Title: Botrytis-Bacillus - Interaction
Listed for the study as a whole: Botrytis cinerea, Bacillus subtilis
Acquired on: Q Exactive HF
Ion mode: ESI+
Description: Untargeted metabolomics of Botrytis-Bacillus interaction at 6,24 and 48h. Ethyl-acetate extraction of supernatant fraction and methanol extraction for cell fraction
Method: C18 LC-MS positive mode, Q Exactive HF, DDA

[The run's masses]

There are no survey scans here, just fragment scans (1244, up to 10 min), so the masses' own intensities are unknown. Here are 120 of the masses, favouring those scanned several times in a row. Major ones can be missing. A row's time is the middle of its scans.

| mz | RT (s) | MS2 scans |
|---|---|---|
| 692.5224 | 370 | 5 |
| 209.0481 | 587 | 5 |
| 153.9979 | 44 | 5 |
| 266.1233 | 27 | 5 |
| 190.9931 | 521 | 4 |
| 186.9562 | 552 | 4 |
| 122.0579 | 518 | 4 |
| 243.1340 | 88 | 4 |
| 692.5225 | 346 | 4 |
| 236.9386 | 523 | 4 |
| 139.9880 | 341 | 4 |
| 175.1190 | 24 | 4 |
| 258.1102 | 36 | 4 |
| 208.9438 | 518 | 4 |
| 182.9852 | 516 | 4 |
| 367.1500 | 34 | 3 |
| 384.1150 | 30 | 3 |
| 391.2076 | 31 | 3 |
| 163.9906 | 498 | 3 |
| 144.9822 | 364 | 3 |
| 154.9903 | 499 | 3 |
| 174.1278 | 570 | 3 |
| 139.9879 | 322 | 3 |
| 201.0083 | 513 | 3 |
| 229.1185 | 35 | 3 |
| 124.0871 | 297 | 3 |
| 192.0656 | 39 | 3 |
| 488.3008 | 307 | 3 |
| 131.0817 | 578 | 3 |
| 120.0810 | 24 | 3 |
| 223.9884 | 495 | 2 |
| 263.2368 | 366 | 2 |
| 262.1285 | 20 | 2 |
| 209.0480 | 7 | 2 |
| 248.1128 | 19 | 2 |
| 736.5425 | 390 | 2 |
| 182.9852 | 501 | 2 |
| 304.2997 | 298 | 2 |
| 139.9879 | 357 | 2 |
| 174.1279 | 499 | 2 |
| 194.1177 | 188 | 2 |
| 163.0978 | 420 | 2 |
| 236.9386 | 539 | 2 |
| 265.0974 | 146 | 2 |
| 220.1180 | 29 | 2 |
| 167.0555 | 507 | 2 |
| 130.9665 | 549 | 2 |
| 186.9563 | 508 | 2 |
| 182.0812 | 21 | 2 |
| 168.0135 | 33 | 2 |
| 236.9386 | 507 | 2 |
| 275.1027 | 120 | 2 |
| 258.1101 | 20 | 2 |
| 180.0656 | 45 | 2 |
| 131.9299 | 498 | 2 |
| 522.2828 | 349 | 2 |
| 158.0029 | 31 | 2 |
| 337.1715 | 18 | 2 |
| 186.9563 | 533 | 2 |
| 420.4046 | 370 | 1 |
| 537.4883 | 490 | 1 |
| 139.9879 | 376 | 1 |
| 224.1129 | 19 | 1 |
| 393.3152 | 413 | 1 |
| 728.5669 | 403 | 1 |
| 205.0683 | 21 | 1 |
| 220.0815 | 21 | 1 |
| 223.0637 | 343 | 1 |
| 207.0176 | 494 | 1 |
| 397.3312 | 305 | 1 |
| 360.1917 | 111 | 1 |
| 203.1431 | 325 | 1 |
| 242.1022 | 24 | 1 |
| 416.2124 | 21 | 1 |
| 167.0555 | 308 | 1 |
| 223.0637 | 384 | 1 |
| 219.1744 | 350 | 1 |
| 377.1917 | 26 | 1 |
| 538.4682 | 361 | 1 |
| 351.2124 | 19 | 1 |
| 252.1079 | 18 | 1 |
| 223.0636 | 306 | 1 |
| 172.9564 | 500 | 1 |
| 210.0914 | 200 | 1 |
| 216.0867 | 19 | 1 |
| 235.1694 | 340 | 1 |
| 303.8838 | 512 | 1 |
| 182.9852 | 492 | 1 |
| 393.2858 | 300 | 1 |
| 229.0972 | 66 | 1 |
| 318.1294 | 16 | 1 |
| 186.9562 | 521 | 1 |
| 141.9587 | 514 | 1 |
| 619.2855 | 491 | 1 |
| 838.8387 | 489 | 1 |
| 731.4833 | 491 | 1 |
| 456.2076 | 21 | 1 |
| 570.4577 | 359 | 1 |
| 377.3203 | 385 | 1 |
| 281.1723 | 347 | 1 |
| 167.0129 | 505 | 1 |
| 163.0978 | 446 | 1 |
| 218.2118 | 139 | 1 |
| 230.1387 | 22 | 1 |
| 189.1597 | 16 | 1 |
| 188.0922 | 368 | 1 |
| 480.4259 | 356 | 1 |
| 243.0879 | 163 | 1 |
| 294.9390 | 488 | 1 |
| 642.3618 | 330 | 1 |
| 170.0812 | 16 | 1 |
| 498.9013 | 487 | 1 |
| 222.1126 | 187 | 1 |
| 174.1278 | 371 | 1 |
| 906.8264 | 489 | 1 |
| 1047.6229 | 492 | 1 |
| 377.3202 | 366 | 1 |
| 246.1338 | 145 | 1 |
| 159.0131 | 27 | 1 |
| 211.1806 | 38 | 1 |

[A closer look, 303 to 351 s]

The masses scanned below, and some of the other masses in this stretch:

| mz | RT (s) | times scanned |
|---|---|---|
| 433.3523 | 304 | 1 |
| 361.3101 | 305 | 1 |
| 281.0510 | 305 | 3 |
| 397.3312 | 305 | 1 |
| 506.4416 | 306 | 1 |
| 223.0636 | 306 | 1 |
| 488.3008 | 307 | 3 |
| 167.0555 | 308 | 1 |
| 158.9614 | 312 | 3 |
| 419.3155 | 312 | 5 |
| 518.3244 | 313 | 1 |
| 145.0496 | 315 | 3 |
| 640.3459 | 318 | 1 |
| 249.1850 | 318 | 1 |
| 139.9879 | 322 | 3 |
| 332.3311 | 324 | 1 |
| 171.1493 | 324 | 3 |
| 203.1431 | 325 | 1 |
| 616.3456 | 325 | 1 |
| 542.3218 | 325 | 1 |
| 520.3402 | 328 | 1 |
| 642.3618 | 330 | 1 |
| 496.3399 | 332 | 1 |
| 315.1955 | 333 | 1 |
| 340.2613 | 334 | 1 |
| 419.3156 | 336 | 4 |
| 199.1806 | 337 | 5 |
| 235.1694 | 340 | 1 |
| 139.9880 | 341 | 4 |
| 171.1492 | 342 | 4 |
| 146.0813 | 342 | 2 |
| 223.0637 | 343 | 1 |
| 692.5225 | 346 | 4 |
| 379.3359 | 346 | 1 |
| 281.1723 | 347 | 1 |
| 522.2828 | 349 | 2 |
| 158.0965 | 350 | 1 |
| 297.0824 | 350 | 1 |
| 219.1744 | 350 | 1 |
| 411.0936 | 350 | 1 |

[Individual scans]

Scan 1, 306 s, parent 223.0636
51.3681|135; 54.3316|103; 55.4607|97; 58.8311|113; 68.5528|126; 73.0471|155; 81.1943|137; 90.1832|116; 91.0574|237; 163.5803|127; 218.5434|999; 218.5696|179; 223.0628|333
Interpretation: Reads as metal adduct ion. A better scan would help confirm this.

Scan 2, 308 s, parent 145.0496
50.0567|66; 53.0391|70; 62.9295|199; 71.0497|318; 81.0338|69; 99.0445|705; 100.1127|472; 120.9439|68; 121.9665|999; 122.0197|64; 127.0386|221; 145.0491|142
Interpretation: Composition C6H9O4+; not identified further. Some main peaks are unassigned, so the spectrum may be mixed.

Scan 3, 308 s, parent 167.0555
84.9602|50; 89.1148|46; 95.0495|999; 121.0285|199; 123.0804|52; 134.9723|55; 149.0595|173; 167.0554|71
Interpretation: No confident formula. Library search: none.

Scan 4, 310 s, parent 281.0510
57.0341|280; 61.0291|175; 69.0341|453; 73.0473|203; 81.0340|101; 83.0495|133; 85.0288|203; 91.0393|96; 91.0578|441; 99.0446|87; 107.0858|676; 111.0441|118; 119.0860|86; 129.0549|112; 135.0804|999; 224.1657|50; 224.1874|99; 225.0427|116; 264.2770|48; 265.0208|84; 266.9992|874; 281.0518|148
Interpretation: Reads as siloxane background ion.

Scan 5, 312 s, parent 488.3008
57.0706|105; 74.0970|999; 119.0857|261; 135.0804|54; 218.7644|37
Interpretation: Best ion formula, uncertain: C28H42NO6+. A better scan would help confirm this.
Annotated peaks: m/z 57.0706 C4H9+ | m/z 74.0970 C4H12N+ | m/z 119.0857 C9H11+ | m/z 135.0804 C9H11O+

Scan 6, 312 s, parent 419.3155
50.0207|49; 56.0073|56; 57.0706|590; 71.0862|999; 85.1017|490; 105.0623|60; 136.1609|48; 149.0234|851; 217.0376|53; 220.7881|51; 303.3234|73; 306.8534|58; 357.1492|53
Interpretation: Likely formula C26H42O4 ([M+H]+, ion C26H43O4+). Likely class: Benzene and substituted derivatives.
Annotated peaks: m/z 57.0706 C4H9+ | m/z 71.0862 C5H11+ | m/z 85.1017 C6H13+ | m/z 149.0234 C8H5O3+

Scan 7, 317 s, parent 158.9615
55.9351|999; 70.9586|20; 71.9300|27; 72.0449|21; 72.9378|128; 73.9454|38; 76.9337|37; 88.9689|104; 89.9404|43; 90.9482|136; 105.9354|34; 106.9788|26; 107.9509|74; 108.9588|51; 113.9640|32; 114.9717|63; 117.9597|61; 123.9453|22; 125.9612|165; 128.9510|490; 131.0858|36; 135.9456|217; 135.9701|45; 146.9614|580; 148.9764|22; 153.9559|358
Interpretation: Reads as salt cluster ion.

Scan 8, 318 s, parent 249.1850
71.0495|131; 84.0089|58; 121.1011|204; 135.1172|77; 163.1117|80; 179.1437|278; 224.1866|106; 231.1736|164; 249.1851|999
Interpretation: Likely formula C16H24O2 ([M+H]+, ion C16H25O2+).
Annotated peaks: m/z 71.0495 C4H7O+ | m/z 121.1011 C9H13+ | m/z 135.1172 C10H15+ | m/z 163.1117 C11H15O+ loss of C5H10O | m/z 179.1437 C12H19O+ loss of C4H6O | m/z 249.1851 precursor

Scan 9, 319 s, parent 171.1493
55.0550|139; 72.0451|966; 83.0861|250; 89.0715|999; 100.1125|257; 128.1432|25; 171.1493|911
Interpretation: Likely formula C9H18N2O ([M+H]+, ion C9H19N2O+).
Annotated peaks: m/z 55.0550 C4H7+ | m/z 72.0451 C3H6NO+ loss of C6H13N | m/z 83.0861 C6H11+ loss of C3H8N2O | m/z 89.0715 C3H9N2O+ loss of C6H10 | m/z 100.1125 C6H14N+ loss of C3H5NO | m/z 171.1493 precursor
Candidates for C9H18N2O [M+H]+, with the chance of each: 3-Cyclohexyl-1,1-dimethylurea, CN(C)C(=O)NC1CCCCC1 (0.28) | not listed (0.72)

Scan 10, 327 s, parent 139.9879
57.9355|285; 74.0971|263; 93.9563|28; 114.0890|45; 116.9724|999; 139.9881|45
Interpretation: Reads as inorganic or metal-containing ion.

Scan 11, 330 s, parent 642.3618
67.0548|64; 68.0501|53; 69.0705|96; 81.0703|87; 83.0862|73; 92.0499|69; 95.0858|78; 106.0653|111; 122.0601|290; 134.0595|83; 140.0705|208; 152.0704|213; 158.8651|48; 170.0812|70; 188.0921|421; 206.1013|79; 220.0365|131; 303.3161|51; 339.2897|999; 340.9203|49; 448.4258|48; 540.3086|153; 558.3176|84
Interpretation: By mass alone: 170.0812 C8H12NO3+, 140.0705 C7H10NO2+, 122.0601 C7H8NO+, 106.0653 C7H8N+, 95.0858 C7H11+, 92.0499 C6H6N+, 81.0703 C6H9+, 69.0705 C5H9+, 67.0548 C5H7+. No confident formula. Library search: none.

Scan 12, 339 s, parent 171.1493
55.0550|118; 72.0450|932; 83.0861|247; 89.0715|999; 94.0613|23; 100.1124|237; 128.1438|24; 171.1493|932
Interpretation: Likely formula C9H18N2O ([M+H]+, ion C9H19N2O+).
Annotated peaks: m/z 55.0550 C4H7+ | m/z 72.0450 C3H6NO+ loss of C6H13N | m/z 83.0861 C6H11+ loss of C3H8N2O | m/z 89.0715 C3H9N2O+ loss of C6H10 | m/z 100.1124 C6H14N+ loss of C3H5NO | m/z 171.1493 precursor
Candidates for C9H18N2O [M+H]+, with the chance of each: 3-Cyclohexyl-1,1-dimethylurea, CN(C)C(=O)NC1CCCCC1 (0.28) | not listed (0.72)

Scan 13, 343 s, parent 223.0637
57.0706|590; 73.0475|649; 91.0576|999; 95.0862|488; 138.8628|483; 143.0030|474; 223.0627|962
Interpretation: Reads as metal adduct ion. A better scan would help confirm this.

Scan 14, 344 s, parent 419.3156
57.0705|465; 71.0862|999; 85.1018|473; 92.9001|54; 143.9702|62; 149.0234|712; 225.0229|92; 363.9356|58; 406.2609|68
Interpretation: Likely formula C26H42O4 ([M+H]+, ion C26H43O4+). Likely class: Benzene and substituted derivatives.
Annotated peaks: m/z 57.0705 C4H9+ | m/z 71.0862 C5H11+ | m/z 85.1018 C6H13+ | m/z 149.0234 C8H5O3+

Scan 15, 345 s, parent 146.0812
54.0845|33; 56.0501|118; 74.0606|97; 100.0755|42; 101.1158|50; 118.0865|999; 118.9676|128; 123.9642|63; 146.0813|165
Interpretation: Likely formula C6H11NO3 ([M+H]+, ion C6H12NO3+).
Annotated peaks: m/z 56.0501 C3H6N+ loss of C3H6O3 | m/z 74.0606 C3H8NO+ loss of C3H4O2 | m/z 100.0755 C5H10NO+ loss of CH2O2 | m/z 118.0865 C5H12NO2+ loss of CO | m/z 146.0813 precursor
Candidates, with the chance of each: 4-(2-hydroxyethyl)morpholin-2-one, O=C1CN(CCO)CCO1 as [M+H]+ (0.20) | Bicine, O=C(O)CN(CCO)CCO as [M+H-H2O]+ (0.19) | 3-(2-hydroxyethylamino)oxolan-2-one, O=C1OCCC1NCCO as [M+H]+ (0.04) | not listed (0.57)

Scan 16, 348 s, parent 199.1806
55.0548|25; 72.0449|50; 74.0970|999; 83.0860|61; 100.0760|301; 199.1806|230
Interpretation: Likely formula C11H22N2O ([M+H]+, ion C11H23N2O+). Likely class: Organic carbonic acids and derivatives.
Annotated peaks: m/z 72.0449 C3H6NO+ | m/z 74.0970 C4H12N+ | m/z 83.0860 C6H11+ | m/z 100.0760 C5H10NO+ loss of C6H13N | m/z 199.1806 precursor
Candidates for C11H22N2O [M+H]+, with the chance of each: 3-cyclohexyl-1,1-diethylurea, CCN(CC)C(=O)NC1CCCCC1 (0.20) | not listed (0.80)

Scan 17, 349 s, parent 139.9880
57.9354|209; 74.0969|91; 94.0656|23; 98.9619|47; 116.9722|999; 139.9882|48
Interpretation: Reads as inorganic or metal-containing ion. A better scan would help confirm this.

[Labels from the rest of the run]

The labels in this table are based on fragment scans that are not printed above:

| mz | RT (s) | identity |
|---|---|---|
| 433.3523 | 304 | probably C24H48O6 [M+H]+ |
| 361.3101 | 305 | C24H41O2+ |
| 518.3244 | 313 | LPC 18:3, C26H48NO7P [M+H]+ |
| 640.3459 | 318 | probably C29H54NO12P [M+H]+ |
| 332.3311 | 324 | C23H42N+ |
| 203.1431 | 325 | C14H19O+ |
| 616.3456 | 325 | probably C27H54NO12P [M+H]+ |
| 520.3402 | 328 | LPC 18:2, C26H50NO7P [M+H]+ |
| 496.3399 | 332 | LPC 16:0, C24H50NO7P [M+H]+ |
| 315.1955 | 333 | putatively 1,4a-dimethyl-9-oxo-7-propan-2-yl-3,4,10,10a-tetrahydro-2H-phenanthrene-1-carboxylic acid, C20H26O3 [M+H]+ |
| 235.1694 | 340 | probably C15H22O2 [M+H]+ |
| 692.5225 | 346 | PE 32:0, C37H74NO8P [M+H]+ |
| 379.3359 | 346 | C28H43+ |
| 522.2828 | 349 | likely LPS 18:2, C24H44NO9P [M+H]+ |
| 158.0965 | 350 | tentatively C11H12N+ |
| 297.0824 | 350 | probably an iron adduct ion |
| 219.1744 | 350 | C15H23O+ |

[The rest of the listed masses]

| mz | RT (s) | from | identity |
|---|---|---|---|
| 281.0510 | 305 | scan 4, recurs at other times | probably a siloxane background ion (perhaps background, or a peak's tail) |
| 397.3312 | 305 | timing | probably [M+H-2H2O]+ of the molecule that gives 433.3523 (C24H48O6) |
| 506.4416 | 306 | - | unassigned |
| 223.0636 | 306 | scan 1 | probably a metal adduct ion |
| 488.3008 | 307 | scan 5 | tentatively C28H42NO6+ |
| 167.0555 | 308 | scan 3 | unassigned |
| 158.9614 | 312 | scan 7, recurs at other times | probably a salt cluster ion (perhaps background, or a peak's tail) |
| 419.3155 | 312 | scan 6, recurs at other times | probably C26H42O4 [M+H]+ (perhaps background, or a peak's tail) |
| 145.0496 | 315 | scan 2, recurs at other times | probably C6H9O4+ (the spectrum may be mixed) (perhaps background, or a peak's tail) |
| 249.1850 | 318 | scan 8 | probably C16H24O2 [M+H]+ |
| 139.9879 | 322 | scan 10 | probably an inorganic or metal-containing ion |
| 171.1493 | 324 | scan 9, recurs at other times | probably C9H18N2O [M+H]+ (perhaps background, or a peak's tail) |
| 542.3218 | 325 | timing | probably [M+Na]+ of the molecule that gives 520.3402 (LPC 18:2) |
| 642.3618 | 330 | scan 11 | unassigned |
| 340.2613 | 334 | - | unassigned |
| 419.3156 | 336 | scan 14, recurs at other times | probably C26H42O4 [M+H]+ (perhaps background, or a peak's tail) |
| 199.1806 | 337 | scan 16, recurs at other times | probably C11H22N2O [M+H]+ (perhaps background, or a peak's tail) |
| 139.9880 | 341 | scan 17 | probably an inorganic or metal-containing ion |
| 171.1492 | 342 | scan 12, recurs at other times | probably C9H18N2O [M+H]+ (perhaps background, or a peak's tail) |
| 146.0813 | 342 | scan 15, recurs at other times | probably C6H11NO3 [M+H]+ (perhaps background, or a peak's tail) |
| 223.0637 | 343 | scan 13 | probably a metal adduct ion |
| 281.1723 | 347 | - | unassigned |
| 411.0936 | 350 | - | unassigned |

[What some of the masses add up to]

- At 304 s, 2 masses probably come from one molecule, C24H48O6: 433.3523 [M+H]+ and 397.3312 [M+H-2H2O]+.
- At 328 s, 2 masses probably come from one molecule, LPC 18:2 (C26H50NO7P): 520.3402 [M+H]+ and 542.3218 [M+Na]+.